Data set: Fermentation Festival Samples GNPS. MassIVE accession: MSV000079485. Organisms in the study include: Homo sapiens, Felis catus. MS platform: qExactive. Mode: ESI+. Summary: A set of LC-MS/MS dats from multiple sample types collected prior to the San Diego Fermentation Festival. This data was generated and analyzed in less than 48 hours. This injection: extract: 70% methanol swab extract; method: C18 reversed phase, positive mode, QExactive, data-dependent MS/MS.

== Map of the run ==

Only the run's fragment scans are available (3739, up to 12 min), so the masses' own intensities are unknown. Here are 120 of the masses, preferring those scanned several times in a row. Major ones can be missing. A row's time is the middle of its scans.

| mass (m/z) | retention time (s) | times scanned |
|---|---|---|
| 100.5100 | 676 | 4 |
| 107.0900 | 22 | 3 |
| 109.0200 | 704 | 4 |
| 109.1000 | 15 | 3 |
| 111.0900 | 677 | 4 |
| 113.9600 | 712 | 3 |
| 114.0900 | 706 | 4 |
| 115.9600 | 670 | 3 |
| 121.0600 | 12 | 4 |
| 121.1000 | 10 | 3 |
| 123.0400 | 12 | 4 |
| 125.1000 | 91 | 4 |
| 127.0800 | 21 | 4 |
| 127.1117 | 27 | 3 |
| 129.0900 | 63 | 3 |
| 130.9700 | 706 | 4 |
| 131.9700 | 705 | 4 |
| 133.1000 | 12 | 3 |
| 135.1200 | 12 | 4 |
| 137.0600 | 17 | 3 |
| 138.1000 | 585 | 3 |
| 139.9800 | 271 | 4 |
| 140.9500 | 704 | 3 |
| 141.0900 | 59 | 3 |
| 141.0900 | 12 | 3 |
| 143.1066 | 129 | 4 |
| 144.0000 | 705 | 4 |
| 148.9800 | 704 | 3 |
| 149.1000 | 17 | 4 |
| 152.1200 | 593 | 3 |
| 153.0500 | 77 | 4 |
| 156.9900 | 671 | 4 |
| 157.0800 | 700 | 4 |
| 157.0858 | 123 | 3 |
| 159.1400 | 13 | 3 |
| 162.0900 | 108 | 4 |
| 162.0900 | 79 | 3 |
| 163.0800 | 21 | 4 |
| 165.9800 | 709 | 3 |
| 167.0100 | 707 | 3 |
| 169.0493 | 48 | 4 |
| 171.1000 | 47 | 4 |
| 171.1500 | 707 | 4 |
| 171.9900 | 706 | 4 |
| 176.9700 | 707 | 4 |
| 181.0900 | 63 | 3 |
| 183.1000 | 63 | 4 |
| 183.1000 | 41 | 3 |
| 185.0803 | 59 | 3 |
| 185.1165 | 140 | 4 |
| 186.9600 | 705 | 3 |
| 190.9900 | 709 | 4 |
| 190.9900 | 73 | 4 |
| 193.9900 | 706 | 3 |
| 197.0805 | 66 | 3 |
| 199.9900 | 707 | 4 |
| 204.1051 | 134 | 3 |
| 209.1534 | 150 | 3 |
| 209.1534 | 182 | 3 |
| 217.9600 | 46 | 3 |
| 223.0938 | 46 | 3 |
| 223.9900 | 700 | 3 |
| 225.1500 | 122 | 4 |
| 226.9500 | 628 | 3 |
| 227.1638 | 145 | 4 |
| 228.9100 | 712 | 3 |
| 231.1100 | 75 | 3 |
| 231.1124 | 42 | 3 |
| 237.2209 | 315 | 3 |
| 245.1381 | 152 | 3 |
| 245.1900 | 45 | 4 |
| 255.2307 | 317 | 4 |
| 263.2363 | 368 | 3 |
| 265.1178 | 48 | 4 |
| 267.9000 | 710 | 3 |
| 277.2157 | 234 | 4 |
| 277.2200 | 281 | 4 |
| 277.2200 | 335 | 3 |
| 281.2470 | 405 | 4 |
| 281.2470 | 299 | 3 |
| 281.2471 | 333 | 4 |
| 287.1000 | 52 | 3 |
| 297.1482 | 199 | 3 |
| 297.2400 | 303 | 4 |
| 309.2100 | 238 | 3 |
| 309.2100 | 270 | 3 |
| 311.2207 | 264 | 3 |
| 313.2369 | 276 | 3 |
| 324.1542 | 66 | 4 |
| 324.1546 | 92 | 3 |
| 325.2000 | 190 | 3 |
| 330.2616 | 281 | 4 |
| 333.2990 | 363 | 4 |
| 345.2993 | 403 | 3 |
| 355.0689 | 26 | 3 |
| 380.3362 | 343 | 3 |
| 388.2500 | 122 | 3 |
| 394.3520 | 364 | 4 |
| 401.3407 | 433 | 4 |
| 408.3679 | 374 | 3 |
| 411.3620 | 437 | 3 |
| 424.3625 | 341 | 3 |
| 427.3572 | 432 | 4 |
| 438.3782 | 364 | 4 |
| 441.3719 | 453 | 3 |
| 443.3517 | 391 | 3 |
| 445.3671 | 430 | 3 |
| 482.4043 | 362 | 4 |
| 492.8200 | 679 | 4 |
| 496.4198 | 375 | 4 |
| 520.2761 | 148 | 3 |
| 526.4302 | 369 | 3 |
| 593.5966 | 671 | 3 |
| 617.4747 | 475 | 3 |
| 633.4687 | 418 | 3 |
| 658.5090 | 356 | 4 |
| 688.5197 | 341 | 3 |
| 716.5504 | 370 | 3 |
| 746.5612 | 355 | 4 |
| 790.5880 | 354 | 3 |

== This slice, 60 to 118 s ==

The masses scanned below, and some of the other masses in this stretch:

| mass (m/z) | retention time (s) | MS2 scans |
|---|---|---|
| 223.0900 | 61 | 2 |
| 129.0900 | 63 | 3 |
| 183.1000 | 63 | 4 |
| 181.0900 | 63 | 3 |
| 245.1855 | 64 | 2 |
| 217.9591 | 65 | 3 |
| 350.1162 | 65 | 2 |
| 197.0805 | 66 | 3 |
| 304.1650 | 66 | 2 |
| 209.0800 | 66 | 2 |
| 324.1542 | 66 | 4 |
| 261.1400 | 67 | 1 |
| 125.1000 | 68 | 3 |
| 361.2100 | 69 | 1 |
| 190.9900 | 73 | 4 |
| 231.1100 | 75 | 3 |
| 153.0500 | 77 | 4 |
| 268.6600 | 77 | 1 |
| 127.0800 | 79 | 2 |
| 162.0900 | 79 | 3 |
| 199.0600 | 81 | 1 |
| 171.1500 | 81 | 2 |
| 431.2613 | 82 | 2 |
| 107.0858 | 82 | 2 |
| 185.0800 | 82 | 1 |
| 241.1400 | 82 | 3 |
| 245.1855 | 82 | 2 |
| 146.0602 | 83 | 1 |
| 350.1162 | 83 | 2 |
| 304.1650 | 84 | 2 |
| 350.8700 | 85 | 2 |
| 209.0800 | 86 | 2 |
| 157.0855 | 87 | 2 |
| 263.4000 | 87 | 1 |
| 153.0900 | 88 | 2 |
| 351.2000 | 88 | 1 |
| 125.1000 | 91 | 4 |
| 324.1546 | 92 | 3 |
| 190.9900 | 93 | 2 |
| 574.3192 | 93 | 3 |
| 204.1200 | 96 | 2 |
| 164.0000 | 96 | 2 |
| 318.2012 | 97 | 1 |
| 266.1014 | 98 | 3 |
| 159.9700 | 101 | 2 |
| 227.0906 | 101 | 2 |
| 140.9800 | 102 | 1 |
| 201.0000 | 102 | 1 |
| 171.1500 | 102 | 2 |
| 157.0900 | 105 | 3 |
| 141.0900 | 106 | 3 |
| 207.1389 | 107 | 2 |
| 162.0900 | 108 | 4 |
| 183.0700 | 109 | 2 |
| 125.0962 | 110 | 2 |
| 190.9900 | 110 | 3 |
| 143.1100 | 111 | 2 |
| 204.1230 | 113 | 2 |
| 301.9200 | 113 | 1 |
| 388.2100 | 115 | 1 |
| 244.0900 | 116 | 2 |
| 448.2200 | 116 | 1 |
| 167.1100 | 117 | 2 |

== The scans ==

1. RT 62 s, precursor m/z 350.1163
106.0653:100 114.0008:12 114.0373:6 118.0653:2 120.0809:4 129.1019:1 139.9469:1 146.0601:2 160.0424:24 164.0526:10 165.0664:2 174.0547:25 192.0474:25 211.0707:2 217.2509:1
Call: Neutral formula C16H19N3O4S ([M+H]+); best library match Ampicillin, SMILES O=C(O)C1N2C(=O)C(NC(=O)C(N)c3ccccc3)C2SC1(C)C. Class: Organoheterocyclic compounds / Lactams.
Fragment ions:
106.0653: C7H8N+
114.0008: C4H4NOS+
114.0373: C5H8NS+
118.0653: C8H8N+
146.0601: C9H8NO+
160.0424: C6H10NO2S+
164.0526: C9H10NS+
165.0664: C8H9N2O2+
174.0547: C10H8NO2+
192.0474: C10H10NOS+
211.0707: C9H11N2O4+

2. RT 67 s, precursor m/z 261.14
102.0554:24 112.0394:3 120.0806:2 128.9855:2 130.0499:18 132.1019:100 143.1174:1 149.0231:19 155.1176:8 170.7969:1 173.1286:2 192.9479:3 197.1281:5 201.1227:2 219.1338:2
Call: Small ions: 102.0554 C4H8NO2+.

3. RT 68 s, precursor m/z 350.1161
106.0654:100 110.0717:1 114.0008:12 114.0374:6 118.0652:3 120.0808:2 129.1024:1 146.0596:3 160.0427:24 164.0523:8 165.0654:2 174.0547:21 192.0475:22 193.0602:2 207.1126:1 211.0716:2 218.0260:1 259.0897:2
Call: C16H19N3O4S, seen as [M+H]+. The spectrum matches Ampicillin, N12C(=O)C(NC(=O)C(N)c3ccccc3)C1SC(C)(C)C2C(=O)O (MSI level 2). Class: Lactams.
Fragment ions:
106.0654: C7H8N+
114.0008: C4H4NOS+
114.0374: C5H8NS+
118.0652: C8H8N+
146.0596: C9H8NO+
160.0427: C6H10NO2S+
164.0523: C9H10NS+
165.0654: C8H9N2O2+
174.0547: C10H8NO2+
192.0475: C10H10NOS+
193.0602: C9H9N2O3+
211.0716: C9H11N2O4+
218.0260: C11H8NO2S+
259.0897: C14H15N2OS+ (C2H5NO3 lost)

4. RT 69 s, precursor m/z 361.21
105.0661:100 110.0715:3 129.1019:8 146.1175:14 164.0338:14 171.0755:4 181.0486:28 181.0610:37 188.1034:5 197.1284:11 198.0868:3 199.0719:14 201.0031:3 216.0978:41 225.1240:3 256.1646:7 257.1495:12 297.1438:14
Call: Small ions: 146.1175 C7H16NO2+, 129.1019 C6H13N2O+, 105.0661 C3H9N2O2+.

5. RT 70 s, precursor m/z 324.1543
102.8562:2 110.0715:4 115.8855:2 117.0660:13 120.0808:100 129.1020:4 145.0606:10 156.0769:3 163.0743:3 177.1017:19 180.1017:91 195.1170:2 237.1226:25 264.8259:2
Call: Small ions: 145.0606 C5H9N2O3+, 120.0808 C8H10N+, 117.0660 C4H9N2O2+.

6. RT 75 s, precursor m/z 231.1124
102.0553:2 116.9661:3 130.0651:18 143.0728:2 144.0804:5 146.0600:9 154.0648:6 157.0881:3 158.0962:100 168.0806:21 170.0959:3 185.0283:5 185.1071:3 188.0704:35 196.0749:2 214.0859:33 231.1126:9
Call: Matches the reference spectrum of Tetrahydroharman-3-carboxylic acid. Formula C13H14N2O2, ion [M+H]+, structure CC1NC(C(=O)O)Cc2c1[nH]c1ccccc21.
Fragment ions:
102.0553: C4H8NO2+
130.0651: C9H8N+ indolylmethyl (quinolinium)
144.0804: C10H10N+ (C3H5NO2 lost)
146.0600: C9H8NO+ (C4H7NO lost)
154.0648: C11H8N+ (C2H7NO2 lost)
158.0962: C11H12N+ (C2H3NO2 lost)
168.0806: C12H10N+ (CH5NO2 lost)
170.0959: C12H12N+ (CH3NO2 lost)
188.0704: C11H10NO2+ (C2H5N lost)
196.0749: C13H10NO+ (H2O + NH3 lost)
214.0859: C13H12NO2+ (NH3 lost)
231.1126: C13H15N2O2+ precursor

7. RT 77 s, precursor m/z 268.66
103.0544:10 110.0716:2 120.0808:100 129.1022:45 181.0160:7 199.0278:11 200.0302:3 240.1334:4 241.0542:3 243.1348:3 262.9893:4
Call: Unknown.

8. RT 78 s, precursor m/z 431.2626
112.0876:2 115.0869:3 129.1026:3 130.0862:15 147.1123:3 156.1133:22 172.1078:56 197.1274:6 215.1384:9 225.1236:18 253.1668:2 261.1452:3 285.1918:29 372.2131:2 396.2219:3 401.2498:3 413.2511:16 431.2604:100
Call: Small ions: 172.1078 C7H14N3O2+, 147.1123 C6H15N2O2+, 130.0862 C6H12NO2+, 129.1026 C6H13N2O+, 115.0869 C5H11N2O+.

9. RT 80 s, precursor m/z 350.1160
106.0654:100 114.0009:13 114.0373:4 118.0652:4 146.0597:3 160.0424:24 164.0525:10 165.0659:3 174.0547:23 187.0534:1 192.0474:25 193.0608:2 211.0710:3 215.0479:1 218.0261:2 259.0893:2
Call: Putatively Ampicillin (C16H19N3O4S, [M+H]+): CC1(C)SC2C(NC(=O)C(N)c3ccccc3)C(=O)N2C1C(=O)O. Belongs to Organoheterocyclic compounds > Lactams.
Fragment ions:
106.0654: C7H8N+
114.0009: C4H4NOS+
114.0373: C5H8NS+
118.0652: C8H8N+
146.0597: C9H8NO+
160.0424: C6H10NO2S+
164.0525: C9H10NS+
165.0659: C8H9N2O2+
174.0547: C10H8NO2+
192.0474: C10H10NOS+
193.0608: C9H9N2O3+
211.0710: C9H11N2O4+
215.0479: C8H11N2O3S+
218.0261: C11H8NO2S+
259.0893: C14H15N2OS+ (C2H5NO3 lost)

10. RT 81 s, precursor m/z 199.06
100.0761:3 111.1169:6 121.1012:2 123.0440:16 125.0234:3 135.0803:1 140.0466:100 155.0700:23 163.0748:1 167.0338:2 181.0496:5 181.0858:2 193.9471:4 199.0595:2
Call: [M+H]+ of Syringic acid (C9H10O5); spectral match. COc1cc(C(=O)O)cc(OC)c1O. Class: Benzenoids / Benzene and substituted derivatives.
Fragment ions:
123.0440: C7H7O2+ (C2H4O3 lost)
125.0234: C6H5O3+ (C3H6O2 lost)
140.0466: C7H8O3+•
155.0700: C8H11O3+ (CO2 lost)
167.0338: C8H7O4+ (CH4O lost)
181.0496: C9H9O4+ (H2O lost)
199.0595: C9H11O5+ precursor

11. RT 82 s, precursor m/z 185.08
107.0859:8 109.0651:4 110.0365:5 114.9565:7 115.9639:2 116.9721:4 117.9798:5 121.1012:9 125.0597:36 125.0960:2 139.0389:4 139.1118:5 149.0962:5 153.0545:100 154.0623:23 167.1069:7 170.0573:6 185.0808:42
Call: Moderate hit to 3,4,5-Trimethoxyphenol, COc1cc(O)cc(OC)c1OC; C9H12O4 as [M+H]+. The formula is firmer than the structure.
Fragment ions:
125.0597: C7H9O2+ (C2H4O2 lost)
139.0389: C7H7O3+ (C2H6O lost)
153.0545: C8H9O3+ (CH4O lost)
154.0623: C8H10O3+•
185.0808: C9H13O4+ precursor

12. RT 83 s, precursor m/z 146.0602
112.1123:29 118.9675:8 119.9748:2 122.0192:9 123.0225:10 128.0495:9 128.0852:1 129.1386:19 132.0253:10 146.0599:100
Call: Small ions: 128.0495 C9H6N+.

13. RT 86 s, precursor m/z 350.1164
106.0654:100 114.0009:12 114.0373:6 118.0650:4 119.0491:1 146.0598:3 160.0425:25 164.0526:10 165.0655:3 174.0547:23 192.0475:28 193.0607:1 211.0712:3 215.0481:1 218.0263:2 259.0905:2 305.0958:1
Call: Ampicillin, C16H19N3O4S, [M+H]+, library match (level 2). SMILES CC1(C)SC2C(NC(=O)C(N)c3ccccc3)C(=O)N2C1C(=O)O. Belongs to Organoheterocyclic compounds / Lactams.
Fragment ions:
106.0654: C7H8N+
114.0009: C4H4NOS+
114.0373: C5H8NS+
118.0650: C8H8N+
146.0598: C9H8NO+
160.0425: C6H10NO2S+
164.0526: C9H10NS+
165.0655: C8H9N2O2+
174.0547: C10H8NO2+
192.0475: C10H10NOS+
193.0607: C9H9N2O3+
211.0712: C9H11N2O4+
215.0481: C8H11N2O3S+
218.0263: C11H8NO2S+
259.0905: C14H15N2OS+ (C2H5NO3 lost)
305.0958: C15H17N2O3S+ (CH3NO lost)

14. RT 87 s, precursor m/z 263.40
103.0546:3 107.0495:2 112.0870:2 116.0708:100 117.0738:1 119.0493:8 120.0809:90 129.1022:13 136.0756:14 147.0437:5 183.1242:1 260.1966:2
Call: Unknown.

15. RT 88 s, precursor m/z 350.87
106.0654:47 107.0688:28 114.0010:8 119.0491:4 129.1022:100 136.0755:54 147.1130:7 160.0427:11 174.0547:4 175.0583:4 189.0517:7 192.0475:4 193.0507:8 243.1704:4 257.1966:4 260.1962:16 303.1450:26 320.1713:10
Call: Small ions: 147.1130 C6H15N2O2+, 136.0755 C8H10NO+, 129.1022 C6H13N2O+, 106.0654 C7H8N+.

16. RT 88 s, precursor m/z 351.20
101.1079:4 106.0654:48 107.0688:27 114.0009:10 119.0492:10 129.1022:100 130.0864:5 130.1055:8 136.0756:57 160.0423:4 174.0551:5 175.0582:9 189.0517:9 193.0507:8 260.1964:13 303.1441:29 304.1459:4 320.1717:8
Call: Small ions: 136.0756 C8H10NO+, 129.1022 C6H13N2O+, 106.0654 C7H8N+.

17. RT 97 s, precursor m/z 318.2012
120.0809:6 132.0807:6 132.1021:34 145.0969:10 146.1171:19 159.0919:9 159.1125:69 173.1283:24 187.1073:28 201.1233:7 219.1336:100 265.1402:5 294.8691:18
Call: Small ions: 173.1283 C8H17N2O2+, 159.0919 C10H11N2+, 145.0969 C6H13N2O2+, 132.1021 C6H14NO2+, 132.0807 C9H10N+, 120.0809 C8H10N+.

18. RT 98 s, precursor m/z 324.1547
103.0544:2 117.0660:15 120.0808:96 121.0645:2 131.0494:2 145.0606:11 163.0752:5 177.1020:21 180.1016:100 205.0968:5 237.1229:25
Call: Small ions: 145.0606 C5H9N2O3+, 120.0808 C8H10N+, 117.0660 C4H9N2O2+.

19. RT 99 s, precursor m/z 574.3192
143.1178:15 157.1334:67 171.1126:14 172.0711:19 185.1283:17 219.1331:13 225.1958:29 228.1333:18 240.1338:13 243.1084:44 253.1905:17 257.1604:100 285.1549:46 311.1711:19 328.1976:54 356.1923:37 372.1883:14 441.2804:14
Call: Small ions: 172.0711 C6H10N3O3+, 171.1126 C8H15N2O2+, 157.1334 C8H17N2O+, 143.1178 C7H15N2O+.

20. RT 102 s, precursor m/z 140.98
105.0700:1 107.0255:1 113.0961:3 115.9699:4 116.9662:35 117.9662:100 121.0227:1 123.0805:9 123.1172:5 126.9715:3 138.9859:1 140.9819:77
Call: Likely inorganic or metal-containing ion.

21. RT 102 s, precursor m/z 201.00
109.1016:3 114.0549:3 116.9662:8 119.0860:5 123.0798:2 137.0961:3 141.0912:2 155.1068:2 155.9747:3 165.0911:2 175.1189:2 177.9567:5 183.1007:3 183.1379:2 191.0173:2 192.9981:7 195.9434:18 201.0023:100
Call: No annotation.

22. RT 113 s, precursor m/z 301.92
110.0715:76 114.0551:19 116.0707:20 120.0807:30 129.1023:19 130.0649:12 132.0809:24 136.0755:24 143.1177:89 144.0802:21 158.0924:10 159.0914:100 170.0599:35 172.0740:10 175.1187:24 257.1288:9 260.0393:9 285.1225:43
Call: Not annotated.

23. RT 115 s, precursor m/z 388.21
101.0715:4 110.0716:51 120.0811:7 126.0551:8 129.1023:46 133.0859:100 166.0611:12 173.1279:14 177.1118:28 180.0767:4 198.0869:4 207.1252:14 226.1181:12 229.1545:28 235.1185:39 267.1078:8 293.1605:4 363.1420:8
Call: Small ions: 133.0859 C6H13O3+, 129.1023 C6H13N2O+, 126.0551 C6H8NO2+, 120.0811 C8H10N+.

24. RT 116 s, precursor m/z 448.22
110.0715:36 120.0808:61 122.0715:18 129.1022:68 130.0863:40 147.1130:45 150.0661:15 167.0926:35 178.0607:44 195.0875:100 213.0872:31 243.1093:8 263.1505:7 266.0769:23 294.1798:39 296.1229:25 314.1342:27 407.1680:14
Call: Small ions: 167.0926 C7H11N4O+, 147.1130 C6H15N2O2+, 130.0863 C6H12NO2+, 129.1022 C6H13N2O+, 120.0808 C8H10N+.

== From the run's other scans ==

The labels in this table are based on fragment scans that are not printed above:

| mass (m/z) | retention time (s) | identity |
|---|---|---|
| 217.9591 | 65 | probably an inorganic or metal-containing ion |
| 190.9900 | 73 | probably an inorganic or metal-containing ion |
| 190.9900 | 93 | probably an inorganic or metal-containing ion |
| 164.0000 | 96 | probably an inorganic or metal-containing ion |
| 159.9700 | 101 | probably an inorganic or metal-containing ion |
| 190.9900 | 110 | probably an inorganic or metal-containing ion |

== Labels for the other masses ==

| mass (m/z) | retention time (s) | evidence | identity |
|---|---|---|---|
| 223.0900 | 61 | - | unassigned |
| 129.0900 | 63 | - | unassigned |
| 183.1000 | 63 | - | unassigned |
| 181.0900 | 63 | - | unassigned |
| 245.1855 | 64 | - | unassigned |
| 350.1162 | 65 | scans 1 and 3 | putatively Ampicillin, C16H19N3O4S [M+H]+ |
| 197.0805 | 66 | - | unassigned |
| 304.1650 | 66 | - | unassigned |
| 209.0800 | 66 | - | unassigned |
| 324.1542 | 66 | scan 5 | unassigned |
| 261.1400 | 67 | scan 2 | unassigned |
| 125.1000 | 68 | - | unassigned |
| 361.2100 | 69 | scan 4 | unassigned |
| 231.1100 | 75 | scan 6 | putatively Tetrahydroharman-3-carboxylic acid, C13H14N2O2 [M+H]+ |
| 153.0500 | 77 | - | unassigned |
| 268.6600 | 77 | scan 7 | unassigned |
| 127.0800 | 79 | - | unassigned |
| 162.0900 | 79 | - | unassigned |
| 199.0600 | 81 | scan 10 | putatively Syringic acid, C9H10O5 [M+H]+ |
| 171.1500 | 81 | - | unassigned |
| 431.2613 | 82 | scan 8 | unassigned |
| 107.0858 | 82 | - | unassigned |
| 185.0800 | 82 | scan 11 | tentatively 3,4,5-Trimethoxyphenol or an isomer, C9H12O4 [M+H]+ |
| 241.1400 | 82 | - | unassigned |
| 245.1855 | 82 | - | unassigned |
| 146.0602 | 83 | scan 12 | unassigned |
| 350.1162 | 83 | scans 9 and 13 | putatively Ampicillin, C16H19N3O4S [M+H]+ |
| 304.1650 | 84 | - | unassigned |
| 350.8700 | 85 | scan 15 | unassigned |
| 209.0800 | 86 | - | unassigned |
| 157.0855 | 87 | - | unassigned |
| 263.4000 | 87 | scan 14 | unassigned |
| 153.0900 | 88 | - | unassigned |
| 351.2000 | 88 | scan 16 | unassigned |
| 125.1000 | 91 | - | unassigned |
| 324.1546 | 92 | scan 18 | unassigned |
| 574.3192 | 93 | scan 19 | unassigned |
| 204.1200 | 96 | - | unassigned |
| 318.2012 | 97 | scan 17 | unassigned |
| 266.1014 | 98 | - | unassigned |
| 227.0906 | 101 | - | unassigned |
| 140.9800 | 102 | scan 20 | probably an inorganic or metal-containing ion |
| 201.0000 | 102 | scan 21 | unassigned |
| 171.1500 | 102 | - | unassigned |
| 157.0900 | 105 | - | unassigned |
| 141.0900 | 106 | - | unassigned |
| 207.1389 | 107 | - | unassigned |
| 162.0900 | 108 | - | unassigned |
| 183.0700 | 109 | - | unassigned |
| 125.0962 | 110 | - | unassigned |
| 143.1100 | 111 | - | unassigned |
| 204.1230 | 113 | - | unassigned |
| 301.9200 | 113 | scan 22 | unassigned |
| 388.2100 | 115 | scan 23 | unassigned |
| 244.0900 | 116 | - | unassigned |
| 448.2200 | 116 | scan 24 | unassigned |
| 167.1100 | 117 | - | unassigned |